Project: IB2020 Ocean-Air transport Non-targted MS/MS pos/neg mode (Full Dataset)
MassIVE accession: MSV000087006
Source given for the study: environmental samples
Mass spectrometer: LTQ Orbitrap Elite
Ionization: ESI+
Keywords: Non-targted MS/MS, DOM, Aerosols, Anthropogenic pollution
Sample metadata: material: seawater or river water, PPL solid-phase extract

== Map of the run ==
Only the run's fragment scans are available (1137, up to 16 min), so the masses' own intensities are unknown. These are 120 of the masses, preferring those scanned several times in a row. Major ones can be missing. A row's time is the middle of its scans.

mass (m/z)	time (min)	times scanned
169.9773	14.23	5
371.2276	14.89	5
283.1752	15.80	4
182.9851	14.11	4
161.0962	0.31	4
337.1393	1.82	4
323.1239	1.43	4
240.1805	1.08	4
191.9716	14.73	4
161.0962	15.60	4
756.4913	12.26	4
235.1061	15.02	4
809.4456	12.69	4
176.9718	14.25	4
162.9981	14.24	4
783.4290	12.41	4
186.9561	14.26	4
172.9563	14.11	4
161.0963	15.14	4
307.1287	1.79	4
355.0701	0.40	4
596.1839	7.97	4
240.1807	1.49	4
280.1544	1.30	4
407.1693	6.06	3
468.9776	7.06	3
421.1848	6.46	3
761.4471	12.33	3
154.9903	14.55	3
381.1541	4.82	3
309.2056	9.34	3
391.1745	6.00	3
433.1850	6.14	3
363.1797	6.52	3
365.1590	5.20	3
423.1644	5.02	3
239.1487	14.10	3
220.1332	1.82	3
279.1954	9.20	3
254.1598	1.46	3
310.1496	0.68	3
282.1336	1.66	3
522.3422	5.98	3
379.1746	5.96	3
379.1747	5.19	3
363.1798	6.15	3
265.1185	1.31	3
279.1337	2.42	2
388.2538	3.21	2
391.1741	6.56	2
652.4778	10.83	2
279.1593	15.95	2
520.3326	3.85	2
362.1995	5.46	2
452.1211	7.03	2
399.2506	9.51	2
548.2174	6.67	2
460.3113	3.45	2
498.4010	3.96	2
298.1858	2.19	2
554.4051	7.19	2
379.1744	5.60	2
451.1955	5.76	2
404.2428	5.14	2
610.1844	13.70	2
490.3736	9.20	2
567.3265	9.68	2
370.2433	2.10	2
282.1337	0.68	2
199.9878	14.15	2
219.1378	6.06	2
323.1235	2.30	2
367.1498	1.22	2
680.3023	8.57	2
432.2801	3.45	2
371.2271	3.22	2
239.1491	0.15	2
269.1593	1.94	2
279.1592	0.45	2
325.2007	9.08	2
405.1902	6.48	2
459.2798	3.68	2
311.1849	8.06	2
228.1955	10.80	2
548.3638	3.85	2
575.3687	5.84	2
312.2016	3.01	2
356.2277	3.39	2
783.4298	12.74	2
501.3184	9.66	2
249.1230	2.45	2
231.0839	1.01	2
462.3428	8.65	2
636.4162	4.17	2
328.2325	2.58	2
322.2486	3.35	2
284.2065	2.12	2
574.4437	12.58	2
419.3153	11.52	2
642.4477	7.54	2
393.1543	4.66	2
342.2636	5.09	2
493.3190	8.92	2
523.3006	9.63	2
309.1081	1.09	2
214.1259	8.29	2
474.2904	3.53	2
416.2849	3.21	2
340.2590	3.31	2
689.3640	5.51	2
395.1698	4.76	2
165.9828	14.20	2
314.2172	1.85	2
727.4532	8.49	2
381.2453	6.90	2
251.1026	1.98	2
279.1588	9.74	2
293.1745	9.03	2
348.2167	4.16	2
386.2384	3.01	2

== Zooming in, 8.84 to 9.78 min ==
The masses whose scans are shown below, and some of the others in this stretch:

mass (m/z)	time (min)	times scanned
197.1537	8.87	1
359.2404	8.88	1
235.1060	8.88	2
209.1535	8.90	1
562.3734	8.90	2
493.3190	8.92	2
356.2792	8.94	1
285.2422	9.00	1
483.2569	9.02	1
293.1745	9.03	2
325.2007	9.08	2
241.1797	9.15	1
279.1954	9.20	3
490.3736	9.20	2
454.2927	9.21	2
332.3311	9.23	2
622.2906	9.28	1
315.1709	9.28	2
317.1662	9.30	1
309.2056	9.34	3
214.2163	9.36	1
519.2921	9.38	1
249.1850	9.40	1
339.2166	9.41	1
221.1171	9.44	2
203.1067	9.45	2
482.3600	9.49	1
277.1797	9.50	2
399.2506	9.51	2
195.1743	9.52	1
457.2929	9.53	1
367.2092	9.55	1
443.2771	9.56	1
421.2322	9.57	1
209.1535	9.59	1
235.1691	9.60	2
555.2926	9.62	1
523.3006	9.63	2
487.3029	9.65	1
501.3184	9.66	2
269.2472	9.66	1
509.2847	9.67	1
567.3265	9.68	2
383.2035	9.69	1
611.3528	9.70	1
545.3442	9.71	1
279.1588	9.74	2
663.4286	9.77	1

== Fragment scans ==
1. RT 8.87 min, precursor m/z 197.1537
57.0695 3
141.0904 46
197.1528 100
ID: Ion C12H21O2+, likely [M+H]+ of C12H20O2; structure open. Estimated probability 0.90.
Assigned peaks: 197.1528: precursor | 141.0904: C8H13O2+ | 57.0695: C4H9+

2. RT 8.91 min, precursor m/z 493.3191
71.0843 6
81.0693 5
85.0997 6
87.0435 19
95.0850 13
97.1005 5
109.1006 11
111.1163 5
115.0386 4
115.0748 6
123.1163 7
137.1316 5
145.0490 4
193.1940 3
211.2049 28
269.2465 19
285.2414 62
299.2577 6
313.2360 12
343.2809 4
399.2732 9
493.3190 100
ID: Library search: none. Formula candidates: C25H49O7S+ 0.78. If right, neutral C25H48O7S, [M+H]+. Assuming C25H49O7S+: assigned ions: 399.2732 C22H39O6+, 313.2360 C18H33O4+, 299.2577 C18H35O3+, 285.2414 C17H33O3+, 269.2465 C17H33O2+, 211.2049 C14H27O+, 193.1940 C14H25+, 145.0490 C6H9O4+, 137.1316 C10H17+, 123.1163 C9H15+, 115.0748 C6H11O2+, 115.0386 C5H7O3+, 111.1163 C8H15+, 109.1006 C8H13+, 97.1005 C7H13+, 95.0850 C7H11+, 87.0435 C4H7O2+, 81.0693 C6H9+, 71.0843 C5H11+.

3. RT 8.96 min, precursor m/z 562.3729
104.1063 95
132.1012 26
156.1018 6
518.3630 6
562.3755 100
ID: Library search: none. Formula candidates: C32H52NO7+ 0.81. If right, neutral C32H51NO7, [M+H]+. Assuming C32H52NO7+: assigned ions: 156.1018 C8H14NO2+, 132.1012 C6H14NO2+, 104.1063 C5H14NO+.

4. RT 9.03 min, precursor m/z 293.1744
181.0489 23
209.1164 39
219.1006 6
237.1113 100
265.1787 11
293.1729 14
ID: Ion C17H25O4+, likely [M+H]+ of C17H24O4; structure open. Estimated probability 0.82.
Assigned peaks: 293.1729: precursor | 265.1787: C16H25O3+ | 237.1113: C13H17O4+ | 219.1006: C13H15O3+ | 209.1164: C12H17O3+ | 181.0489: C9H9O4+

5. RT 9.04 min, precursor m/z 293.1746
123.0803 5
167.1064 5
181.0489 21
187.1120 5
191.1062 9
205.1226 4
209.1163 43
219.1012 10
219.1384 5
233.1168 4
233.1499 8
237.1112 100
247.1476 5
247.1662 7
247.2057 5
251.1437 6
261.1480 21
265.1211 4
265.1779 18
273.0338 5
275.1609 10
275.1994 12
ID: Ion C17H25O4+, likely [M+H]+ of C17H24O4; structure open. Estimated probability 0.78.
Assigned peaks: 265.1779: C16H25O3+ | 261.1480: C16H21O3+ | 237.1112: C13H17O4+ | 233.1168: C14H17O3+ | 219.1012: C13H15O3+ | 209.1163: C12H17O3+ | 191.1062: C12H15O2+ | 181.0489: C9H9O4+ | 167.1064: C10H15O2+ | 123.0803: C8H11O+

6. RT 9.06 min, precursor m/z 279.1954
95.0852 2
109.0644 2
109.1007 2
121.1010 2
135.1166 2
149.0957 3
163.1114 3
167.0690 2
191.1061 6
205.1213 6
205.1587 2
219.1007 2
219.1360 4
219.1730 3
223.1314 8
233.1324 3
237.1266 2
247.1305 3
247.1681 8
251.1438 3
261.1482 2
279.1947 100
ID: Composition C17H27O3+; not identified further. Estimated probability 0.99.
Assigned peaks: 279.1947: precursor | 247.1681: C16H23O2+ | 223.1314: C13H19O3+ | 219.1730: C15H23O+ | 219.1360: C14H19O2+ | 205.1213: C13H17O2+ | 191.1061: C12H15O2+ | 167.0690: C9H11O3+ | 163.1114: C11H15O+ | 149.0957: C10H13O+ | 135.1166: C10H15+ | 121.1010: C9H13+ | 109.1007: C8H13+ | 109.0644: C7H9O+ | 95.0852: C7H11+

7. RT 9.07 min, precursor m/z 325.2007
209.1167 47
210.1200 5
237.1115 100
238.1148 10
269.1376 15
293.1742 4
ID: Ion C18H29O5+, likely [M+H]+ of C18H28O5; structure open. Estimated probability 0.82.
Assigned peaks: 293.1742: C17H25O4+ | 269.1376: C14H21O5+ | 237.1115: C13H17O4+ | 209.1167: C12H17O3+

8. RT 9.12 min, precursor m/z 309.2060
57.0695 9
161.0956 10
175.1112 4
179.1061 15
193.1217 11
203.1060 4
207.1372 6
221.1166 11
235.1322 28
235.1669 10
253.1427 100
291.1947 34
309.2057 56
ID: Composition C18H29O4+; not identified further. Estimated probability 0.98.
Assigned peaks: 309.2057: precursor | 291.1947: C18H27O3+ | 253.1427: C14H21O4+ | 235.1322: C14H19O3+ | 221.1166: C13H17O3+ | 207.1372: C13H19O2+ | 193.1217: C12H17O2+ | 179.1061: C11H15O2+ | 175.1112: C12H15O+ | 161.0956: C11H13O+ | 57.0695: C4H9+

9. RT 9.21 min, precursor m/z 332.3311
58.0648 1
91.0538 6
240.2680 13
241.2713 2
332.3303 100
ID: Benzyl-dimethyl-tetradecylammonium, CCCCCCCCCCCCCC[N+](C)(C)Cc1ccccc1 or a close isomer (C23H42N, [M]+). Estimated probability 0.97. Likely class: Benzene and substituted derivatives.
Assigned peaks: 332.3303: precursor | 240.2680: C16H34N+ | 91.0538: C7H7+ | 58.0648: C3H8N+

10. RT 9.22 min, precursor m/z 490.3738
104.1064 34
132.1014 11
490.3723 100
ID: [M+H]+ of C26H51NO7; probably LDGCC 16:0, CCCCCCCCCCCCCCCC(=O)OCC(O)COC(OCC[N+](C)(C)C)C(=O)[O-] or a near isomer. Estimated probability 0.84.
Assigned peaks: 490.3723: precursor | 132.1014: C6H14NO2+ | 104.1064: C5H14NO+

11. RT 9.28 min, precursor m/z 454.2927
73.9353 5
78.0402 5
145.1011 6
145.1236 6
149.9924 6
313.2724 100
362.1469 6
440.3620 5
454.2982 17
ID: LPE 16:0, C21H44NO7P, [M+H]+; lysophosphatidylethanolamine by its class-specific fragments. Branching and the place of the chain on the backbone are not determined.
Assigned peaks: 313.2724: C19H37O3+ | 145.1011: C11H13+

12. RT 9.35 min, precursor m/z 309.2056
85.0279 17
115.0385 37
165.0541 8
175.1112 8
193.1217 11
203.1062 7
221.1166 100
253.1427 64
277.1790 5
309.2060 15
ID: Composition C18H29O4+; not identified further. Estimated probability 0.99.
Assigned peaks: 309.2060: precursor | 277.1790: C17H25O3+ | 253.1427: C14H21O4+ | 221.1166: C13H17O3+ | 193.1217: C12H17O2+ | 175.1112: C12H15O+ | 165.0541: C9H9O3+ | 115.0385: C5H7O3+ | 85.0279: C4H5O2+

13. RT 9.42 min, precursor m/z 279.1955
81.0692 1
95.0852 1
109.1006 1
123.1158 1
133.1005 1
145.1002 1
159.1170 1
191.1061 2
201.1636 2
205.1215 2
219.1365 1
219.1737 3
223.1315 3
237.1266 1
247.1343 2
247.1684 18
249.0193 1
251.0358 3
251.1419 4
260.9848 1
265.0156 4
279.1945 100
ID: Composition C17H27O3+; not identified further. Estimated probability 0.99.
Assigned peaks: 279.1945: precursor | 247.1684: C16H23O2+ | 223.1315: C13H19O3+ | 219.1737: C15H23O+ | 219.1365: C14H19O2+ | 205.1215: C13H17O2+ | 201.1636: C15H21+ | 191.1061: C12H15O2+ | 159.1170: C12H15+ | 145.1002: C11H13+ | 133.1005: C10H13+ | 123.1158: C9H15+ | 109.1006: C8H13+ | 95.0852: C7H11+ | 81.0692: C6H9+

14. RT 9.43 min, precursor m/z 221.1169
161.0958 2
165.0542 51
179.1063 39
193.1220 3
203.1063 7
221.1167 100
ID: Composition C13H17O3+; not identified further. Estimated probability 1.00.
Assigned peaks: 221.1167: precursor | 203.1063: C13H15O2+ | 193.1220: C12H17O2+ | 179.1063: C11H15O2+ | 165.0542: C9H9O3+ | 161.0958: C11H13O+

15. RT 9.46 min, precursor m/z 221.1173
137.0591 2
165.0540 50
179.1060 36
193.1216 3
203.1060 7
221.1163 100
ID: Composition C13H17O3+; not identified further. Estimated probability 1.00.
Assigned peaks: 221.1163: precursor | 203.1060: C13H15O2+ | 193.1216: C12H17O2+ | 179.1060: C11H15O2+ | 165.0540: C9H9O3+ | 137.0591: C8H9O2+

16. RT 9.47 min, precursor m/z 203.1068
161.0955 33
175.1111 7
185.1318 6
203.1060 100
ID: Composition C13H15O2+; not identified further. Estimated probability 1.00.
Assigned peaks: 203.1060: precursor | 175.1111: C12H15O+ | 161.0955: C11H13O+

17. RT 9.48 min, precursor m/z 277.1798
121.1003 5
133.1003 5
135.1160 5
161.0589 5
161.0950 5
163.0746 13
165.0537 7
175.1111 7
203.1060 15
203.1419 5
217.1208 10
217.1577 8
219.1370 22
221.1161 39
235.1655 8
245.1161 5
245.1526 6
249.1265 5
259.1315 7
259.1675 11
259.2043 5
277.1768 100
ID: Composition C17H25O3+; not identified further. Estimated probability 1.00.
Assigned peaks: 277.1768: precursor | 259.1675: C17H23O2+ | 245.1526: C16H21O2+ | 221.1161: C13H17O3+ | 219.1370: C14H19O2+ | 217.1577: C15H21O+ | 217.1208: C14H17O2+ | 203.1419: C14H19O+ | 203.1060: C13H15O2+ | 175.1111: C12H15O+ | 165.0537: C9H9O3+ | 163.0746: C10H11O2+ | 161.0950: C11H13O+ | 161.0589: C10H9O2+ | 135.1160: C10H15+ | 133.1003: C10H13+ | 121.1003: C9H13+

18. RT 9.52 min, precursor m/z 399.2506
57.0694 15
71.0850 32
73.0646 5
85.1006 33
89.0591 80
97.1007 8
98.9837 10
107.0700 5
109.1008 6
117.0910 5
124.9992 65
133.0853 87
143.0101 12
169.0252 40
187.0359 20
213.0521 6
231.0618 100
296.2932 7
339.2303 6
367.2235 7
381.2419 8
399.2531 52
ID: Tentatively 2-[2-(2-dodecoxyethoxy)ethoxy]ethyl dihydrogen phosphate, CCCCCCCCCCCCOCCOCCOCCOP(=O)(O)O or a related isomer (C18H39O7P, [M+H]+). Estimated probability 0.50. Likely class: Organic phosphoric acids and derivatives.
Assigned peaks: 399.2531: precursor | 367.2235: C17H36O6P+ | 231.0618: C6H16O7P+ | 213.0521: C6H14O6P+ | 187.0359: C4H12O6P+ | 169.0252: C4H10O5P+ | 143.0101: C2H8O5P+ | 133.0853: C6H13O3+ | 124.9992: C2H6O4P+ | 117.0910: C6H13O2+ | 109.1008: C8H13+ | 107.0700: C4H11O3+ | 98.9837: H4O4P+ | 97.1007: C7H13+ | 89.0591: C4H9O2+ | 85.1006: C6H13+ | 73.0646: C4H9O+ | 71.0850: C5H11+ | 57.0694: C4H9+
Candidates for C18H39O7P [M+H]+, with the chance of each: 2-[2-(2-dodecoxyethoxy)ethoxy]ethyl dihydrogen phosphate, CCCCCCCCCCCCOCCOCCOCCOP(=O)(O)O, p=39% | none of these, p=61%

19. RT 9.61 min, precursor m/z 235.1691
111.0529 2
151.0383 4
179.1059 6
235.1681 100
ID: Composition C15H23O2+; not identified further.

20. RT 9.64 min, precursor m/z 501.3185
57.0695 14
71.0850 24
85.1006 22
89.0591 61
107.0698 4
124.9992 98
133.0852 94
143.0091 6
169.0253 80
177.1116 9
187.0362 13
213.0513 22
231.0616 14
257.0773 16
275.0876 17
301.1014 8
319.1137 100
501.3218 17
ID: Tentatively CCCCCCCCCCCCCOCCOCCOCCOCCOCCOP(=O)(O)O or a related isomer (C23H49O9P, [M+H]+). Estimated probability 0.51. Likely class: Organic phosphoric acids and derivatives.
Assigned peaks: 501.3218: precursor | 319.1137: C10H24O9P+ | 275.0876: C8H20O8P+ | 257.0773: C8H18O7P+ | 231.0616: C6H16O7P+ | 213.0513: C6H14O6P+ | 187.0362: C4H12O6P+ | 177.1116: C8H17O4+ | 169.0253: C4H10O5P+ | 143.0091: C2H8O5P+ | 133.0852: C6H13O3+ | 124.9992: C2H6O4P+ | 107.0698: C4H11O3+ | 89.0591: C4H9O2+ | 85.1006: C6H13+ | 71.0850: C5H11+ | 57.0695: C4H9+
Candidates for C23H49O9P [M+H]+, with the chance of each: CCCCCCCCCCCCCOCCOCCOCCOCCOCCOP(=O)(O)O, p=21% | none of these, p=79%

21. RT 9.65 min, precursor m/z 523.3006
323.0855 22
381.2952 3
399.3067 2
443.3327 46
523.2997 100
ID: Elutes with scan 20, and the two masses fit one molecule, C23H49O9P, as [M+H]+ there and [M+Na]+ here. So this ion is probably C23H49NaO9P+.
Assigned peaks: 523.2997: precursor | 443.3327: C23H48NaO6+ | 399.3067: C21H44NaO5+ | 381.2952: C21H42NaO4+ | 323.0855: C10H21NaO8P+
Candidates for C23H49O9P [M+Na]+, with the chance of each: CCCCCCCCCCCCCOCCOCCOCCOCCOCCOP(=O)(O)O, p=32% | CC(C)CCCCCCCCCCOCCOCCOCCOCCOCCOP(=O)(O)O (in silico), p=5% | none of these, p=63%

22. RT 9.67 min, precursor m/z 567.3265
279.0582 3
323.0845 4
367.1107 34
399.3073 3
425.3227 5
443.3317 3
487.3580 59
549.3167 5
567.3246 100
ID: Ion formula probably C25H53NaO10P+. Estimated probability 0.68.
Assigned peaks: 567.3246: precursor | 487.3580: C25H52NaO7+ | 443.3317: C23H48NaO6+ | 425.3227: C23H46NaO5+ | 367.1107: C12H25NaO9P+ | 323.0845: C10H21NaO8P+ | 279.0582: C8H17NaO7P+
Candidates for C25H53O10P [M+Na]+, with the chance of each: CCCCCCCCCCCCCOCCOCCOCCOCCOCCOCCOP(=O)(O)O, p=33% | CC(C)CCCCCCCCCCOCCOCCOCCOCCOCCOCCOP(=O)(O)O, p=5% | none of these, p=62%

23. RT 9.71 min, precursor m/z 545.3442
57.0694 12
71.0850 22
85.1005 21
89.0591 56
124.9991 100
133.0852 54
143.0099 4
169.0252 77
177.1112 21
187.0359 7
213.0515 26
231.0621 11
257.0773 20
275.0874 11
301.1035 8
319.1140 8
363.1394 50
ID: Tentatively CCCCCCCCCCCCCOCCOCCOCCOCCOCCOCCOP(=O)(O)O or a related isomer (C25H53O10P, [M+H]+). Estimated probability 0.51. Likely class: Organic phosphoric acids and derivatives.
Assigned peaks: 363.1394: C12H28O10P+ | 319.1140: C10H24O9P+ | 301.1035: C10H22O8P+ | 275.0874: C8H20O8P+ | 257.0773: C8H18O7P+ | 231.0621: C6H16O7P+ | 213.0515: C6H14O6P+ | 187.0359: C4H12O6P+ | 177.1112: C8H17O4+ | 169.0252: C4H10O5P+ | 143.0099: C2H8O5P+ | 133.0852: C6H13O3+ | 124.9991: C2H6O4P+ | 89.0591: C4H9O2+ | 85.1005: C6H13+ | 71.0850: C5H11+ | 57.0694: C4H9+
Candidates for C25H53O10P [M+H]+, with the chance of each: CCCCCCCCCCCCCOCCOCCOCCOCCOCCOCCOP(=O)(O)O, p=18% | CC(C)CCCCCCCCCCOCCOCCOCCOCCOCCOCCOP(=O)(O)O, p=8% | none of these, p=74%

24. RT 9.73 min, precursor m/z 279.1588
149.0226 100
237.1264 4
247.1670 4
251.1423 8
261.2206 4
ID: Ion C16H23O4+, likely [M+H]+ of C16H22O4; structure open. Estimated probability 0.94. Likely class: Benzene and substituted derivatives.
Assigned peaks: 149.0226: C8H5O3+

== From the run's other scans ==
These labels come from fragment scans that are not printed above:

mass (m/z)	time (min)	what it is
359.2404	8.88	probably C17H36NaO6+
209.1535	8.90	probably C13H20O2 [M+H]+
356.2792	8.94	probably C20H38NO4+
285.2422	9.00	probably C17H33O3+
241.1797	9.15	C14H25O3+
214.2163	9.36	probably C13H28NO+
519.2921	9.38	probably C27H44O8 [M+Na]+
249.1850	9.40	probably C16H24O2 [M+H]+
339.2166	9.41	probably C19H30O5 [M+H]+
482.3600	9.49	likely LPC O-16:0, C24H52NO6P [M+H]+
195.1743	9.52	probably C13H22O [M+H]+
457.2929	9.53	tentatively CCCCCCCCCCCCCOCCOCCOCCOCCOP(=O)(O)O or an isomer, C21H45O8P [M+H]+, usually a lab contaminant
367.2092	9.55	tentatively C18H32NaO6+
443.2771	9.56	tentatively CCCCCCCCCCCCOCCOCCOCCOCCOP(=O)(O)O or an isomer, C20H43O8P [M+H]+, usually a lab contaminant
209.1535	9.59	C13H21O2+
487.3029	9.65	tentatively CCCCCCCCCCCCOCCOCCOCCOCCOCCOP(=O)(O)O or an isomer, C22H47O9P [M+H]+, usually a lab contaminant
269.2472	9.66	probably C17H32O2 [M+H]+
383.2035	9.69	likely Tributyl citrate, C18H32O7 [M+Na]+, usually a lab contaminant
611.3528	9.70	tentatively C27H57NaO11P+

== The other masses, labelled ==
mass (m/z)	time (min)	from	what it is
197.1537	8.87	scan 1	probably C12H20O2 [M+H]+
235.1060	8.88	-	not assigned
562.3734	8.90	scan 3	not assigned
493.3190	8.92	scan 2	not assigned
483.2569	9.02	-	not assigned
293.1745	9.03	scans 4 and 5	probably C17H24O4 [M+H]+
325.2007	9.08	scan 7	probably C18H28O5 [M+H]+
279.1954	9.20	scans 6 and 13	C17H27O3+
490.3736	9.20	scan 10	likely LDGCC 16:0 or an isomer, C26H51NO7 [M+H]+
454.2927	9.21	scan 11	LPE 16:0, C21H44NO7P [M+H]+
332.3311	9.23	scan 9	Benzyl-dimethyl-tetradecylammonium or an isomer, C23H42N [M]+, usually a lab contaminant
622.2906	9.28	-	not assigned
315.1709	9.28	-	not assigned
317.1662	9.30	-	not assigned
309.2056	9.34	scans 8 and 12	C18H29O4+
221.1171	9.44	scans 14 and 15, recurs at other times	C13H17O3+ (perhaps background, or a peak's tail)
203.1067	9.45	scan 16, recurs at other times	C13H15O2+ (perhaps background, or a peak's tail)
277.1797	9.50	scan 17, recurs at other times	C17H25O3+ (perhaps background, or a peak's tail)
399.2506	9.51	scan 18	tentatively 2-[2-(2-dodecoxyethoxy)ethoxy]ethyl dihydrogen phosphate or an isomer, C18H39O7P [M+H]+, usually a lab contaminant
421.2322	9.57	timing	probably [M+Na]+ of the molecule that gives 399.2506 (C18H39O7P), usually a lab contaminant
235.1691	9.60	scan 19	probably C15H23O2+
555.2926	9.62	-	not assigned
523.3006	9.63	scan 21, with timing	probably [M+Na]+ of the molecule that gives 501.3184 (tentatively CCCCCCCCCCCCCOCCOCCOCCOCCOCCOP(=O)(O)O or an isomer), usually a lab contaminant
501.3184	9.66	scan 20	tentatively CCCCCCCCCCCCCOCCOCCOCCOCCOCCOP(=O)(O)O or an isomer, C23H49O9P [M+H]+, usually a lab contaminant
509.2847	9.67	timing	probably [M+Na]+ of the molecule that gives 487.3029 (tentatively CCCCCCCCCCCCOCCOCCOCCOCCOCCOP(=O)(O)O or an isomer), usually a lab contaminant
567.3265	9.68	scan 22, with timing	probably [M+Na]+ of the molecule that gives 545.3442 (tentatively CCCCCCCCCCCCCOCCOCCOCCOCCOCCOCCOP(=O)(O)O or an isomer), usually a lab contaminant
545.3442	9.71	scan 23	tentatively CCCCCCCCCCCCCOCCOCCOCCOCCOCCOCCOP(=O)(O)O or an isomer, C25H53O10P [M+H]+, usually a lab contaminant
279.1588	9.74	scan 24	probably C16H22O4 [M+H]+
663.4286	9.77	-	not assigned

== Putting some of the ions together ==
- At 9.51 min, 2 masses probably come from one molecule, tentatively 2-[2-(2-dodecoxyethoxy)ethoxy]ethyl dihydrogen phosphate or an isomer (C18H39O7P), usually a lab contaminant: 399.2506 [M+H]+ and 421.2322 [M+Na]+.
- At 9.65 min, 2 masses probably come from one molecule, tentatively CCCCCCCCCCCCOCCOCCOCCOCCOCCOP(=O)(O)O or an isomer (C22H47O9P), usually a lab contaminant: 487.3029 [M+H]+ and 509.2847 [M+Na]+.
- At 9.66 min, 2 masses probably come from one molecule, tentatively CCCCCCCCCCCCCOCCOCCOCCOCCOCCOP(=O)(O)O or an isomer (C23H49O9P), usually a lab contaminant: 501.3184 [M+H]+ and 523.3006 [M+Na]+.
- At 9.71 min, 2 masses probably come from one molecule, tentatively CCCCCCCCCCCCCOCCOCCOCCOCCOCCOCCOP(=O)(O)O or an isomer (C25H53O10P), usually a lab contaminant: 545.3442 [M+H]+ and 567.3265 [M+Na]+.